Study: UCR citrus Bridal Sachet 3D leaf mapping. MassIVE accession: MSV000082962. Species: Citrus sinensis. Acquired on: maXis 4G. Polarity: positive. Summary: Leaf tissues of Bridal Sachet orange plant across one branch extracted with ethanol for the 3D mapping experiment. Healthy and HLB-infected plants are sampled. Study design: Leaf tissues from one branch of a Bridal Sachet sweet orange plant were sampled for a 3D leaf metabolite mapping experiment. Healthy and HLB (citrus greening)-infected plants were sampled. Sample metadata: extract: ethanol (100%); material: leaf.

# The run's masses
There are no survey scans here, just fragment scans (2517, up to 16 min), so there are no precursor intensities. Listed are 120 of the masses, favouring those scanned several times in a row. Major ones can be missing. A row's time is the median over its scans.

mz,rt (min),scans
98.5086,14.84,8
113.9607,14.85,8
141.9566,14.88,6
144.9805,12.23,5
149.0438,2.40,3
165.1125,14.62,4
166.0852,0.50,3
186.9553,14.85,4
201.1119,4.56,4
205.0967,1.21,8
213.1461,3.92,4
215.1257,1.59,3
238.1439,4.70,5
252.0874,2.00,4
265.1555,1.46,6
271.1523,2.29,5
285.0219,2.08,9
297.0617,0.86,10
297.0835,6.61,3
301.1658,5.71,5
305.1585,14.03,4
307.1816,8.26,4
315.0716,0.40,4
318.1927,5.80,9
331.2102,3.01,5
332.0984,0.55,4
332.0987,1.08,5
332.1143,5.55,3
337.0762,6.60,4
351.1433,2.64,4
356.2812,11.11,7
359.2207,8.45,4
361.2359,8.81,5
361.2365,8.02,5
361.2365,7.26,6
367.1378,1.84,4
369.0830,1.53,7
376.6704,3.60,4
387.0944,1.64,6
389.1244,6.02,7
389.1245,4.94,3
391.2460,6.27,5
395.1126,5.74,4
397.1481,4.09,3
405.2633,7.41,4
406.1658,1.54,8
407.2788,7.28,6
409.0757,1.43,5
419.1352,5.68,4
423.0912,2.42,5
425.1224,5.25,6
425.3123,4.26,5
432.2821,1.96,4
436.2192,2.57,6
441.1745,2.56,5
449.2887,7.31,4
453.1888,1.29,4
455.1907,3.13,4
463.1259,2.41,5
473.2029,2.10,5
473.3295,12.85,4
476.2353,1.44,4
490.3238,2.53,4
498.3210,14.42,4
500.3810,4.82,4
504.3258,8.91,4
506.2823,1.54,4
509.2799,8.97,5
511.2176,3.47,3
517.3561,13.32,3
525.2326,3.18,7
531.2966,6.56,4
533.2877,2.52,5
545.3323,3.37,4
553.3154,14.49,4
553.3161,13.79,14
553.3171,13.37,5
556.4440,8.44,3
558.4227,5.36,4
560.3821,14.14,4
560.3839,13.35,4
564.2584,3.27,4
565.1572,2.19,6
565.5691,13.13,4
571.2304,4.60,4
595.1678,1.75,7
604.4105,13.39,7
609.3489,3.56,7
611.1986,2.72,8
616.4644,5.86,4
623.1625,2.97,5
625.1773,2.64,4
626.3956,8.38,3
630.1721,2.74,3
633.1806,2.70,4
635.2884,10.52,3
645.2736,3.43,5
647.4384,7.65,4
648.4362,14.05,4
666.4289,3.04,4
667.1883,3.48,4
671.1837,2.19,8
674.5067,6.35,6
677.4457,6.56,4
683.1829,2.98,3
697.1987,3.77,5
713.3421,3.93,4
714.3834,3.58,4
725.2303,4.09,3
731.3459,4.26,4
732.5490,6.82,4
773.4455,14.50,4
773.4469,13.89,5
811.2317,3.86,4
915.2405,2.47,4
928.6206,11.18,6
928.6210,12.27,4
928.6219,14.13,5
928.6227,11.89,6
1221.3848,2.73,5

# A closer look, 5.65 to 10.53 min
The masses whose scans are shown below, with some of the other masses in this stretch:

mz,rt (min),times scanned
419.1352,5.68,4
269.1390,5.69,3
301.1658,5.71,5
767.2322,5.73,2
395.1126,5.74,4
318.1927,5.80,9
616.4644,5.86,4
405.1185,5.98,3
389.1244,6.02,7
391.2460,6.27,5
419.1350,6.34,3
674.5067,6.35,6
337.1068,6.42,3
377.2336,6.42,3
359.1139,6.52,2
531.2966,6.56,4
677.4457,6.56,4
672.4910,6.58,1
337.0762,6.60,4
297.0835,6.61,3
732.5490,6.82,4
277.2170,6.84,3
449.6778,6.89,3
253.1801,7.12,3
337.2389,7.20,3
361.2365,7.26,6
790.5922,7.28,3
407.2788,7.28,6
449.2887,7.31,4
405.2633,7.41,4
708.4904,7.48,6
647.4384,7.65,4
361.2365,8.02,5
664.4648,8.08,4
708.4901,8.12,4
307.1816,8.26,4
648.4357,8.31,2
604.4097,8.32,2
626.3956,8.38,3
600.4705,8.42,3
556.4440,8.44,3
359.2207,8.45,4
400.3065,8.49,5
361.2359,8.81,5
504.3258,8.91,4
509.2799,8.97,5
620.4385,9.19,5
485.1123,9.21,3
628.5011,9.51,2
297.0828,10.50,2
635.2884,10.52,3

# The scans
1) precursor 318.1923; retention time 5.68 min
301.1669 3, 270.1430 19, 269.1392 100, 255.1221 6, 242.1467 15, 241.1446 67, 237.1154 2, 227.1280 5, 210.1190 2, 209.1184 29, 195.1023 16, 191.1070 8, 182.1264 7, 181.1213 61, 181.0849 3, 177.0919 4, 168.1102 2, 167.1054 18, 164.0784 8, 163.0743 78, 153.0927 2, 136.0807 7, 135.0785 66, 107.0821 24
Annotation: C15H28NO6+; most likely C15H24O6 as [M+NH4]+. No structure assigned.
Peak assignments: 135.0785: C9H11O+ | 163.0743: C10H11O2+ | 167.1054: C10H15O2+ | 181.1213: C11H17O2+ | 191.1070: C12H15O2+ | 209.1184: C12H17O3+ | 227.1280: C12H19O4+ (C3H9NO2 lost) | 241.1446: C13H21O4+ (C2H7NO2 lost) | 255.1221: C13H19O5+ | 269.1392: C14H21O5+

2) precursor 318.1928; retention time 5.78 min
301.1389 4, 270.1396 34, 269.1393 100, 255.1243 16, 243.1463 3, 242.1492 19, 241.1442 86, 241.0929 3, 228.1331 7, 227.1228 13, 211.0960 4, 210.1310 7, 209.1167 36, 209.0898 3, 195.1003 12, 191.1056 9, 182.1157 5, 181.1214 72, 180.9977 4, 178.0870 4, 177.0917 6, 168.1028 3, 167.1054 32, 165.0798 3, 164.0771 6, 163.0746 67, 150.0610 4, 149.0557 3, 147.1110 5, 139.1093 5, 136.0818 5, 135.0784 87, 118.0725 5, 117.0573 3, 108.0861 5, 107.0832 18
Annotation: C15H28NO6+; most likely C15H24O6 as [M+NH4]+. No structure assigned.
Peak assignments: 135.0784: C9H11O+ | 163.0746: C10H11O2+ | 167.1054: C10H15O2+ | 181.1214: C11H17O2+ | 182.1157: C10H16NO2+ | 191.1056: C12H15O2+ | 209.1167: C12H17O3+ | 210.1310: C8H20NO5+ | 241.1442: C13H21O4+ (C2H7NO2 lost) | 269.1393: C14H21O5+

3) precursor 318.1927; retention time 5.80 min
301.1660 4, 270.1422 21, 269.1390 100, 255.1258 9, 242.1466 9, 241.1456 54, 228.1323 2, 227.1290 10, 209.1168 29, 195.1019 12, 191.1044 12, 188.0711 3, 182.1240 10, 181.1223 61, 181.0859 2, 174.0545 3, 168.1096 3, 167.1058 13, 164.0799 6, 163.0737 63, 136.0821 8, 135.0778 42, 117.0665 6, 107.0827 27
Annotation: C15H28NO6+; most likely C15H24O6 as [M+NH4]+. No structure assigned.
Peak assignments: 163.0737: C10H11O2+ | 167.1058: C10H15O2+ | 181.1223: C11H17O2+ | 191.1044: C12H15O2+ | 209.1168: C12H17O3+ | 269.1390: C14H21O5+

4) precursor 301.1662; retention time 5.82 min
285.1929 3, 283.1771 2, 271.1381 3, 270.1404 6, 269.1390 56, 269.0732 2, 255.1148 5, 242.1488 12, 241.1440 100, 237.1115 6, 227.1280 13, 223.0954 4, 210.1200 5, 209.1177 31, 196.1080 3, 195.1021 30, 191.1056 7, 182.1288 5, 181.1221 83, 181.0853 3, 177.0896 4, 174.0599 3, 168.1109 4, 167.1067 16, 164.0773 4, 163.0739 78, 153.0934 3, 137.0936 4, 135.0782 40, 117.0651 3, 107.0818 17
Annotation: C15H25O6+; most likely C15H24O6 as [M+H]+. No structure assigned.
Peak assignments: 163.0739: C10H11O2+ | 167.1067: C10H15O2+ | 181.1221: C11H17O2+ | 191.1056: C12H15O2+ | 195.1021: C11H15O3+ | 209.1177: C12H17O3+ (C3H8O3 lost) | 227.1280: C12H19O4+ (C3H6O2 lost) | 237.1115: C13H17O4+ | 241.1440: C13H21O4+ (C2H4O2 lost) | 269.1390: C14H21O5+ (CH4O lost)

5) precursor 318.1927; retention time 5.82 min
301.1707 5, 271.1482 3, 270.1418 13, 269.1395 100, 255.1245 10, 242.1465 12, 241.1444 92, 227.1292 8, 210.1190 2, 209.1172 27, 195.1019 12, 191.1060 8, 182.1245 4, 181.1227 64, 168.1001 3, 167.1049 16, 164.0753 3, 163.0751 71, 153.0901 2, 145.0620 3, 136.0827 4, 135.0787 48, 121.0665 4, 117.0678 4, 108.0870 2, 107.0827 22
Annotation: C15H28NO6+; most likely C15H24O6 as [M+NH4]+. No structure assigned.
Peak assignments: 135.0787: C9H11O+ | 163.0751: C10H11O2+ | 167.1049: C10H15O2+ | 181.1227: C11H17O2+ | 191.1060: C12H15O2+ | 209.1172: C12H17O3+ | 241.1444: C13H21O4+ (C2H7NO2 lost) | 269.1395: C14H21O5+

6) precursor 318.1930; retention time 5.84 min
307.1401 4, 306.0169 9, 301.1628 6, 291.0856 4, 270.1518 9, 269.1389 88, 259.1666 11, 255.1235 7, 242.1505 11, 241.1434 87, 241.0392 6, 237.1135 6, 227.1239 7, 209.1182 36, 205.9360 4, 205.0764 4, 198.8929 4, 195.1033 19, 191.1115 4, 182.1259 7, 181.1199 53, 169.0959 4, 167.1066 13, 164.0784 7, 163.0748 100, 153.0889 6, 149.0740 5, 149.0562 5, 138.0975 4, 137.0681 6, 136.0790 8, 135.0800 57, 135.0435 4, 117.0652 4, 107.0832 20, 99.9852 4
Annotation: C15H28NO6+; most likely C15H24O6 as [M+NH4]+. No structure assigned.
Peak assignments: 135.0800: C9H11O+ | 153.0889: C9H13O2+ | 163.0748: C10H11O2+ | 167.1066: C10H15O2+ | 181.1199: C11H17O2+ | 209.1182: C12H17O3+ | 237.1135: C13H17O4+ | 241.1434: C13H21O4+ (C2H7NO2 lost) | 255.1235: C13H19O5+ | 269.1389: C14H21O5+ | 301.1628: C15H25O6+ (NH3 lost)

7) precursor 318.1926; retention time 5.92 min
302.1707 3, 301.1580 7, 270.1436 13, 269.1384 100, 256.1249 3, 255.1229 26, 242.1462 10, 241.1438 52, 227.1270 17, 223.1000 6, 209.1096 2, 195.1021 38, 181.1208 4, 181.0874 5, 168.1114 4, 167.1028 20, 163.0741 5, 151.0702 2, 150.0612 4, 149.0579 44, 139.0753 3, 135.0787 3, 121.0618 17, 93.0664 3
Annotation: C15H28NO6+; most likely C15H24O6 as [M+NH4]+. No structure assigned. Likely class: Carboxylic acids and derivatives.
Peak assignments: 149.0579: C9H9O2+ | 163.0741: C10H11O2+ | 181.1208: C11H17O2+ | 227.1270: C12H19O4+ (C3H9NO2 lost) | 241.1438: C13H21O4+ (C2H7NO2 lost) | 255.1229: C13H19O5+ | 269.1384: C14H21O5+

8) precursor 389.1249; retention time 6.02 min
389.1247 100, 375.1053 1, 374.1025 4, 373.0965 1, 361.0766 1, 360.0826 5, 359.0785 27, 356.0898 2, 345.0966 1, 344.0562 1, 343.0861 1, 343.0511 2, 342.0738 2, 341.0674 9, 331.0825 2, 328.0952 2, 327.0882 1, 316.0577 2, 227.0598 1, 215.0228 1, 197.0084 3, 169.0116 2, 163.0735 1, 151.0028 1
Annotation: Putatively 5-Demethylnobiletin (C20H20O8, [M+H]+): COc1ccc(-c2cc(=O)c3c(O)c(OC)c(OC)c(OC)c3o2)cc1OC. Compound class: Flavonoids.
Peak assignments: 163.0735: C10H11O2+ | 169.0116: C7H5O5+ | 197.0084: C8H5O6+ | 327.0882: C18H15O6+ (C2H6O2 lost) | 331.0825: C17H15O7+ (C3H6O lost) | 341.0674: C18H13O7+ | 345.0966: C18H17O7+ (C2H4O lost) | 389.1247: C20H21O8+ precursor

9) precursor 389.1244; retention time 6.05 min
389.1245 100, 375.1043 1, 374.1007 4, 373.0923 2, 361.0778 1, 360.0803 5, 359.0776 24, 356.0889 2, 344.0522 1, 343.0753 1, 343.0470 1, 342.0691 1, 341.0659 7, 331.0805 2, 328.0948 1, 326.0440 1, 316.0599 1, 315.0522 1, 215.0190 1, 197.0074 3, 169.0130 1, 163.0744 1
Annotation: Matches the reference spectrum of 5-Demethylnobiletin. Formula C20H20O8, ion [M+H]+, structure COc1ccc(-c2cc(=O)c3c(O)c(OC)c(OC)c(OC)c3o2)cc1OC. Belongs to Flavonoids.
Peak assignments: 163.0744: C10H11O2+ | 169.0130: C7H5O5+ | 197.0074: C8H5O6+ | 215.0190: C8H7O7+ | 331.0805: C17H15O7+ (C3H6O lost) | 341.0659: C18H13O7+ | 359.0776: C18H15O8+ (C2H6 lost) | 373.0923: C19H17O8+ (CH4 lost) | 389.1245: C20H21O8+ precursor

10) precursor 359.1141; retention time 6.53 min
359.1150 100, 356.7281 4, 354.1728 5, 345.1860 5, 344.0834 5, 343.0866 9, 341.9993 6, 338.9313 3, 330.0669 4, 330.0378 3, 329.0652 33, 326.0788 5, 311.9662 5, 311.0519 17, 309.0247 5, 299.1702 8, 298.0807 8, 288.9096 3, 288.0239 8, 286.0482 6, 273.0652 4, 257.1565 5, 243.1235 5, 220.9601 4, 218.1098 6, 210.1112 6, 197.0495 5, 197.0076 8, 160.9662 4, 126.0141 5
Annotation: C19H19O7+; most likely C19H18O7 as [M+H]+. No structure assigned.

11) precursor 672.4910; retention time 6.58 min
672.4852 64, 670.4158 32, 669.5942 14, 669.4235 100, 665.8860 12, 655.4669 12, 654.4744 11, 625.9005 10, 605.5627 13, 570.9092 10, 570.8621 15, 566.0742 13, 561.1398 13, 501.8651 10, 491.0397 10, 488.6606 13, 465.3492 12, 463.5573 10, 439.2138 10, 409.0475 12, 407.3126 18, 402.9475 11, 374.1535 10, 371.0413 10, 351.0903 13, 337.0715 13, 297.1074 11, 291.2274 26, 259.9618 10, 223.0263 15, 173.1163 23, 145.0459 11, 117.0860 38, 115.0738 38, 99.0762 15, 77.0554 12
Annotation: Losses from the precursor: NH3 to 655.4669, H2O to 654.4744.

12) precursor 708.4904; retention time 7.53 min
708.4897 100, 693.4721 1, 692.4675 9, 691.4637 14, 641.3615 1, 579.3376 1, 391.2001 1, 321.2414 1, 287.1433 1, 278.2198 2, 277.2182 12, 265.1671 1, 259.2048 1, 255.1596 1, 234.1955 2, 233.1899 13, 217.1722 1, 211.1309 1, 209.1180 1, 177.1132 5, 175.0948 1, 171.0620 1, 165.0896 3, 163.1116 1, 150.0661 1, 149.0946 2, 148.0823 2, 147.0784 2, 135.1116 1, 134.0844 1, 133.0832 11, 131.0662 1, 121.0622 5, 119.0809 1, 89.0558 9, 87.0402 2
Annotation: Ion formula C36H70NO12+; adduct and structure open.
Peak assignments: 147.0784: C10H11O+ | 149.0946: C10H13O+ | 163.1116: C11H15O+ | 165.0896: C10H13O2+ | 175.0948: C8H15O4+ | 209.1180: C12H17O3+ | 211.1309: C12H19O3+ | 233.1899: C16H25O+ | 255.1596: C14H23O4+ | 259.2048: C18H27O+ | 287.1433: C21H19O+ | 321.2414: C20H33O3+ | 579.3376: C28H51O12+ | 691.4637: C36H67O12+ (NH3 lost) | 708.4897: C36H70NO12+ precursor

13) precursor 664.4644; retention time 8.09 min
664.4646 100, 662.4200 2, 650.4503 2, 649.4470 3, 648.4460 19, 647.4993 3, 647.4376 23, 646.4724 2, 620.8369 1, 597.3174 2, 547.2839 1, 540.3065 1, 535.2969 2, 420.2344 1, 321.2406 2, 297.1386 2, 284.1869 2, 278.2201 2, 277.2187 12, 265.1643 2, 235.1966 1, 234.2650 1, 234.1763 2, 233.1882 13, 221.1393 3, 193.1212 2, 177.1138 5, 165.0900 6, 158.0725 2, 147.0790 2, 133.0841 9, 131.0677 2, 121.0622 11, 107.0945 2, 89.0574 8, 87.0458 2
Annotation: Ion formula C34H66NO11+; adduct and structure open. Likely class: Benzene and substituted derivatives.
Peak assignments: 133.0841: C6H13O3+ | 147.0790: C10H11O+ | 165.0900: C10H13O2+ | 193.1212: C12H17O2+ | 221.1393: C10H21O5+ | 233.1882: C16H25O+ | 265.1643: C12H25O6+ | 284.1869: C15H26NO4+ | 321.2406: C20H33O3+ | 647.4376: C34H63O11+ (NH3 lost) | 664.4646: C34H66NO11+ precursor

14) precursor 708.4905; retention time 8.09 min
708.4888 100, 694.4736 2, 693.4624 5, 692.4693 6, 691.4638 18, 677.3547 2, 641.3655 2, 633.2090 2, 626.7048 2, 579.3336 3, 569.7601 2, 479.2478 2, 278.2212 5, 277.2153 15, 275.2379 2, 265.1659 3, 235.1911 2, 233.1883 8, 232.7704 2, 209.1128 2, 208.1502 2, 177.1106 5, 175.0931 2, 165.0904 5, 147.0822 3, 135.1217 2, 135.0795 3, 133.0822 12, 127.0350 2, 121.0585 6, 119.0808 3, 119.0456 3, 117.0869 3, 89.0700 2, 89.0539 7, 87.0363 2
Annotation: Ion formula C36H70NO12+; adduct and structure open.
Peak assignments: 135.0795: C9H11O+ | 165.0904: C10H13O2+ | 177.1106: C8H17O4+ | 233.1883: C16H25O+ | 275.2379: C19H31O+ | 277.2153: C18H29O2+ | 479.2478: C22H39O11+ | 579.3336: C28H51O12+ | 691.4638: C36H67O12+ (NH3 lost) | 708.4888: C36H70NO12+ precursor

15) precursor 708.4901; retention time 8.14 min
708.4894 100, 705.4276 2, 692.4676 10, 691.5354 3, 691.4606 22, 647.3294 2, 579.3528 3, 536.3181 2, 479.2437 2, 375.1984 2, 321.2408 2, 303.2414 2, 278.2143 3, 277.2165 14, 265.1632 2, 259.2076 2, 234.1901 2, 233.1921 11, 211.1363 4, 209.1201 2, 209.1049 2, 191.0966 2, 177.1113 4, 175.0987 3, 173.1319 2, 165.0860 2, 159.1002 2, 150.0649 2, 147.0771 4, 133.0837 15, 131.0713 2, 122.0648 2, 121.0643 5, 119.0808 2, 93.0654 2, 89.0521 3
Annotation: C36H70NO12+; most likely C36H66O12 as [M+NH4]+. No structure assigned.
Peak assignments: 121.0643: C8H9O+ | 131.0713: C6H11O3+ | 159.1002: C8H15O3+ | 173.1319: C13H17+ | 177.1113: C8H17O4+ | 265.1632: C12H25O6+ | 277.2165: C18H29O2+ | 321.2408: C20H33O3+ | 375.1984: C18H31O8+ | 479.2437: C22H39O11+ | 691.4606: C36H67O12+ (NH3 lost) | 708.4894: C36H70NO12+ precursor
Ranked candidates for C36H66O12 [M+NH4]+: Octoxynol-11, CC(C)(C)CC(C)(C)c1ccc(OCCOCCOCCOCCOCCOCCOCCOCCOCCOCCOCCO)cc1 (51%) | CCCCCCCCc1ccc(OCCOCCOCCOCCOCCOCCOCCOCCOCCOCCOCCO)cc1 (11%) | other (38%)

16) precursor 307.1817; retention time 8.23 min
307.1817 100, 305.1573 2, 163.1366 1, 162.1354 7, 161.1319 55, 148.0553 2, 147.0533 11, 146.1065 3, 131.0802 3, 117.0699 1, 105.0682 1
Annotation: [M+H]+, C20H22N2O, CC(C)(C)c1ccc(CCOc2ncnc3ccccc23)cc1, Fenazaquin [level 2]. Compound class: Diazanaphthalenes.
Peak assignments: 105.0682: C8H9+ | 147.0533: C8H7N2O+ (*Oc1ncnc2ccccc12) | 161.1319: C12H17+ (*CCc1ccc(C(C)(C)C)cc1) | 307.1817: C20H23N2O+ precursor

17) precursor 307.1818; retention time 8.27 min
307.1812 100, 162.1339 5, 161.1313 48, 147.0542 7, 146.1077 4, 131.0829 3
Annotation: Putatively Fenazaquin (C20H22N2O, [M+H]+): c1cc(C(C)(C)C)ccc1CCOc1ncnc2ccccc12. Belongs to Organoheterocyclic compounds / Diazanaphthalenes.
Peak assignments: 147.0542: C8H7N2O+ (*Oc1ncnc2ccccc12) | 161.1313: C12H17+ (*CCc1ccc(C(C)(C)C)cc1) | 307.1812: C20H23N2O+ precursor

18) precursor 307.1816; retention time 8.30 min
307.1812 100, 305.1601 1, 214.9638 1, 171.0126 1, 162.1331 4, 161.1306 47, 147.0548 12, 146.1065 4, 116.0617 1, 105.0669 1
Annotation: [M+H]+ of Fenazaquin (C20H22N2O); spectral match. CC(C)(C)c1ccc(CCOc2ncnc3ccccc23)cc1. Class: Organoheterocyclic compounds / Diazanaphthalenes.
Peak assignments: 147.0548: C8H7N2O+ (*Oc1ncnc2ccccc12) | 161.1306: C12H17+ (*CCc1ccc(C(C)(C)C)cc1) | 307.1812: C20H23N2O+ precursor

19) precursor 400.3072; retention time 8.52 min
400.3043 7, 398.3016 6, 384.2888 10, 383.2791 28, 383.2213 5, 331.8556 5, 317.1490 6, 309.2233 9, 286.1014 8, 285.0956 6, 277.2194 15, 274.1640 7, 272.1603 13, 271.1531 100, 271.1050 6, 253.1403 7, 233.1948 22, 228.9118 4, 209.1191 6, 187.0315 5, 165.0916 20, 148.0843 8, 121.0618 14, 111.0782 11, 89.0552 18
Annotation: Ion formula C22H42NO5+; adduct and structure open.
Peak assignments: 165.0916: C10H13O2+ | 271.1531: C14H23O5+ | 274.1640: C13H24NO5+ | 383.2791: C22H39O5+ (NH3 lost)

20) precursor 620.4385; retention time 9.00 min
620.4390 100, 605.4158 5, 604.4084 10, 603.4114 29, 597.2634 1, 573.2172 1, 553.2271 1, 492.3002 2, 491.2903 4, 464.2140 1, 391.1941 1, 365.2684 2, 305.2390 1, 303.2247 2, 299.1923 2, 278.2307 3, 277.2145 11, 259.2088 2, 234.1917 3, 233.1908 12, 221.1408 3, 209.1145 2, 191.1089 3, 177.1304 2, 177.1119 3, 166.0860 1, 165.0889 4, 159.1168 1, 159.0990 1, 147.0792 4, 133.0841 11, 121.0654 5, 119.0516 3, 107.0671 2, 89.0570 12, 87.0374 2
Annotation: Ion formula C32H62NO10+; adduct and structure open. Likely class: Benzene and substituted derivatives.
Peak assignments: 121.0654: C8H9O+ | 133.0841: C6H13O3+ | 147.0792: C10H11O+ | 159.1168: C12H15+ | 165.0889: C10H13O2+ | 166.0860: C9H12NO2+ | 177.1119: C8H17O4+ | 209.1145: C12H17O3+ | 233.1908: C16H25O+ | 277.2145: C18H29O2+ | 278.2307: C14H32NO4+ | 391.1941: C18H31O9+ | 603.4114: C32H59O10+ (NH3 lost) | 604.4084: C31H58NO10+ (CH4 lost) | 620.4390: C32H62NO10+ precursor

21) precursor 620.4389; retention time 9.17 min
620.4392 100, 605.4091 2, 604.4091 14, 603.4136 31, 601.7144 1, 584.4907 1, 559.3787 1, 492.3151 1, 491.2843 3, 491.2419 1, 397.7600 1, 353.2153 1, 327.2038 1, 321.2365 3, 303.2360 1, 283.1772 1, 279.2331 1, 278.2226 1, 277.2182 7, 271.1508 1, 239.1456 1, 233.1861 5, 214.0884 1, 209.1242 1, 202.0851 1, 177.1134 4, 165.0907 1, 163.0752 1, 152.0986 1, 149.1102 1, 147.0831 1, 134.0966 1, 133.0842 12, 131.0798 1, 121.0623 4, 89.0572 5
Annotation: Ion formula C32H62NO10+; adduct and structure open. Likely class: Benzene and substituted derivatives.
Peak assignments: 133.0842: C6H13O3+ | 279.2331: C18H31O2+ | 353.2153: C16H33O8+ | 491.2843: C24H43O10+ | 603.4136: C32H59O10+ (NH3 lost) | 604.4091: C31H58NO10+ (CH4 lost) | 620.4392: C32H62NO10+ precursor

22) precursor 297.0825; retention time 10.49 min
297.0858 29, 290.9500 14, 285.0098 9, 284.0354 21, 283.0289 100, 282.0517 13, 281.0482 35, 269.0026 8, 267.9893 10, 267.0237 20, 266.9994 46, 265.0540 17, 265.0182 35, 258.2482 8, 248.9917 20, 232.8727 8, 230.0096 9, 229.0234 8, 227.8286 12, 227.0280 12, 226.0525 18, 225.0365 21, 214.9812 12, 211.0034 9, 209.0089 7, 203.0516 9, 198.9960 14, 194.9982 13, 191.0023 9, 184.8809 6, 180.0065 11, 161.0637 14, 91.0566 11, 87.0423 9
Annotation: Losses from the precursor: CH4O to 265.0540. Low-mass fragments fit 87.0423 C4H7O2+.

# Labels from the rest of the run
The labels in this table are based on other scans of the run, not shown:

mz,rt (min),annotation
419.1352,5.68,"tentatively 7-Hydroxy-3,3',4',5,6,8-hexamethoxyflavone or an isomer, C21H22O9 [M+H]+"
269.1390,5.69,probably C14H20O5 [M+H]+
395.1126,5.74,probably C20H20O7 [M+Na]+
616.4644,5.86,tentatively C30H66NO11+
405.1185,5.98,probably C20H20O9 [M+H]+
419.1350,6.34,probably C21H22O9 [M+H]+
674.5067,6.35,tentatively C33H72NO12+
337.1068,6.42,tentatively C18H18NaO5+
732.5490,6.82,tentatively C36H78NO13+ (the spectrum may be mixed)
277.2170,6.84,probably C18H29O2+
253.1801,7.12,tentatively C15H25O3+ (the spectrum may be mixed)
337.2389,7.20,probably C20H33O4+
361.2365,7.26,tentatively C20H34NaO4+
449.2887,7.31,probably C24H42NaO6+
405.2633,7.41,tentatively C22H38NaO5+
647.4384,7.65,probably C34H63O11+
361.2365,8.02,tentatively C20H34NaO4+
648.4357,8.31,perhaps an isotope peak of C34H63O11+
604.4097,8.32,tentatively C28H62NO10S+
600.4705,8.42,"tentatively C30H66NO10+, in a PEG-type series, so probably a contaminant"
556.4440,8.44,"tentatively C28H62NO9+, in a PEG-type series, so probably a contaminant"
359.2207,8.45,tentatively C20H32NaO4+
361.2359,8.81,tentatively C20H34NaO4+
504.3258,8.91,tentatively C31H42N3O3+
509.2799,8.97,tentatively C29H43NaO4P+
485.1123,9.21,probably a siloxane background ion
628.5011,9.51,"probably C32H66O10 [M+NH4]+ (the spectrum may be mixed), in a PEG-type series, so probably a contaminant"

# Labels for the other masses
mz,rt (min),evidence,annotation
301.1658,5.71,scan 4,probably C15H24O6 [M+H]+
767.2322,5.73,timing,probably [2M+Na]+ of the molecule that gives 395.1126 (C20H20O7)
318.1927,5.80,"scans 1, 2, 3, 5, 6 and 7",probably C15H24O6 [M+NH4]+
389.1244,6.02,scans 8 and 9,"putatively 5-Demethylnobiletin, C20H20O8 [M+H]+"
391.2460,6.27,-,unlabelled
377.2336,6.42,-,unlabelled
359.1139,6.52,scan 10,probably C19H18O7 [M+H]+
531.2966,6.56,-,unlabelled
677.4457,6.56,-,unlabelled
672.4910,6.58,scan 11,unlabelled
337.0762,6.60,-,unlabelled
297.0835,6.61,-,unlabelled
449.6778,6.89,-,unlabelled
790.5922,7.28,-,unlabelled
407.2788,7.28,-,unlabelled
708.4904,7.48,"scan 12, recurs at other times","C36H70NO12+ (perhaps background, or a peak's tail)"
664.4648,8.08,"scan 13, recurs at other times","C34H66NO11+ (perhaps background, or a peak's tail)"
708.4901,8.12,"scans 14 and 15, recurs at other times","probably C36H66O12 [M+NH4]+ (perhaps background, or a peak's tail)"
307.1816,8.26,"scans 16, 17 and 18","putatively Fenazaquin, C20H22N2O [M+H]+"
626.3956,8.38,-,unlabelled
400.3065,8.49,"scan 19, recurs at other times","C22H42NO5+ (perhaps background, or a peak's tail)"
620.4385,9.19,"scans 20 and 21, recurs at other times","C32H62NO10+ (perhaps background, or a peak's tail)"
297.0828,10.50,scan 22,unlabelled
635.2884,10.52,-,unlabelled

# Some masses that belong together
- At 5.74 min, 2 masses probably come from one molecule, C20H20O7: 395.1126 [M+Na]+ and 767.2322 [2M+Na]+.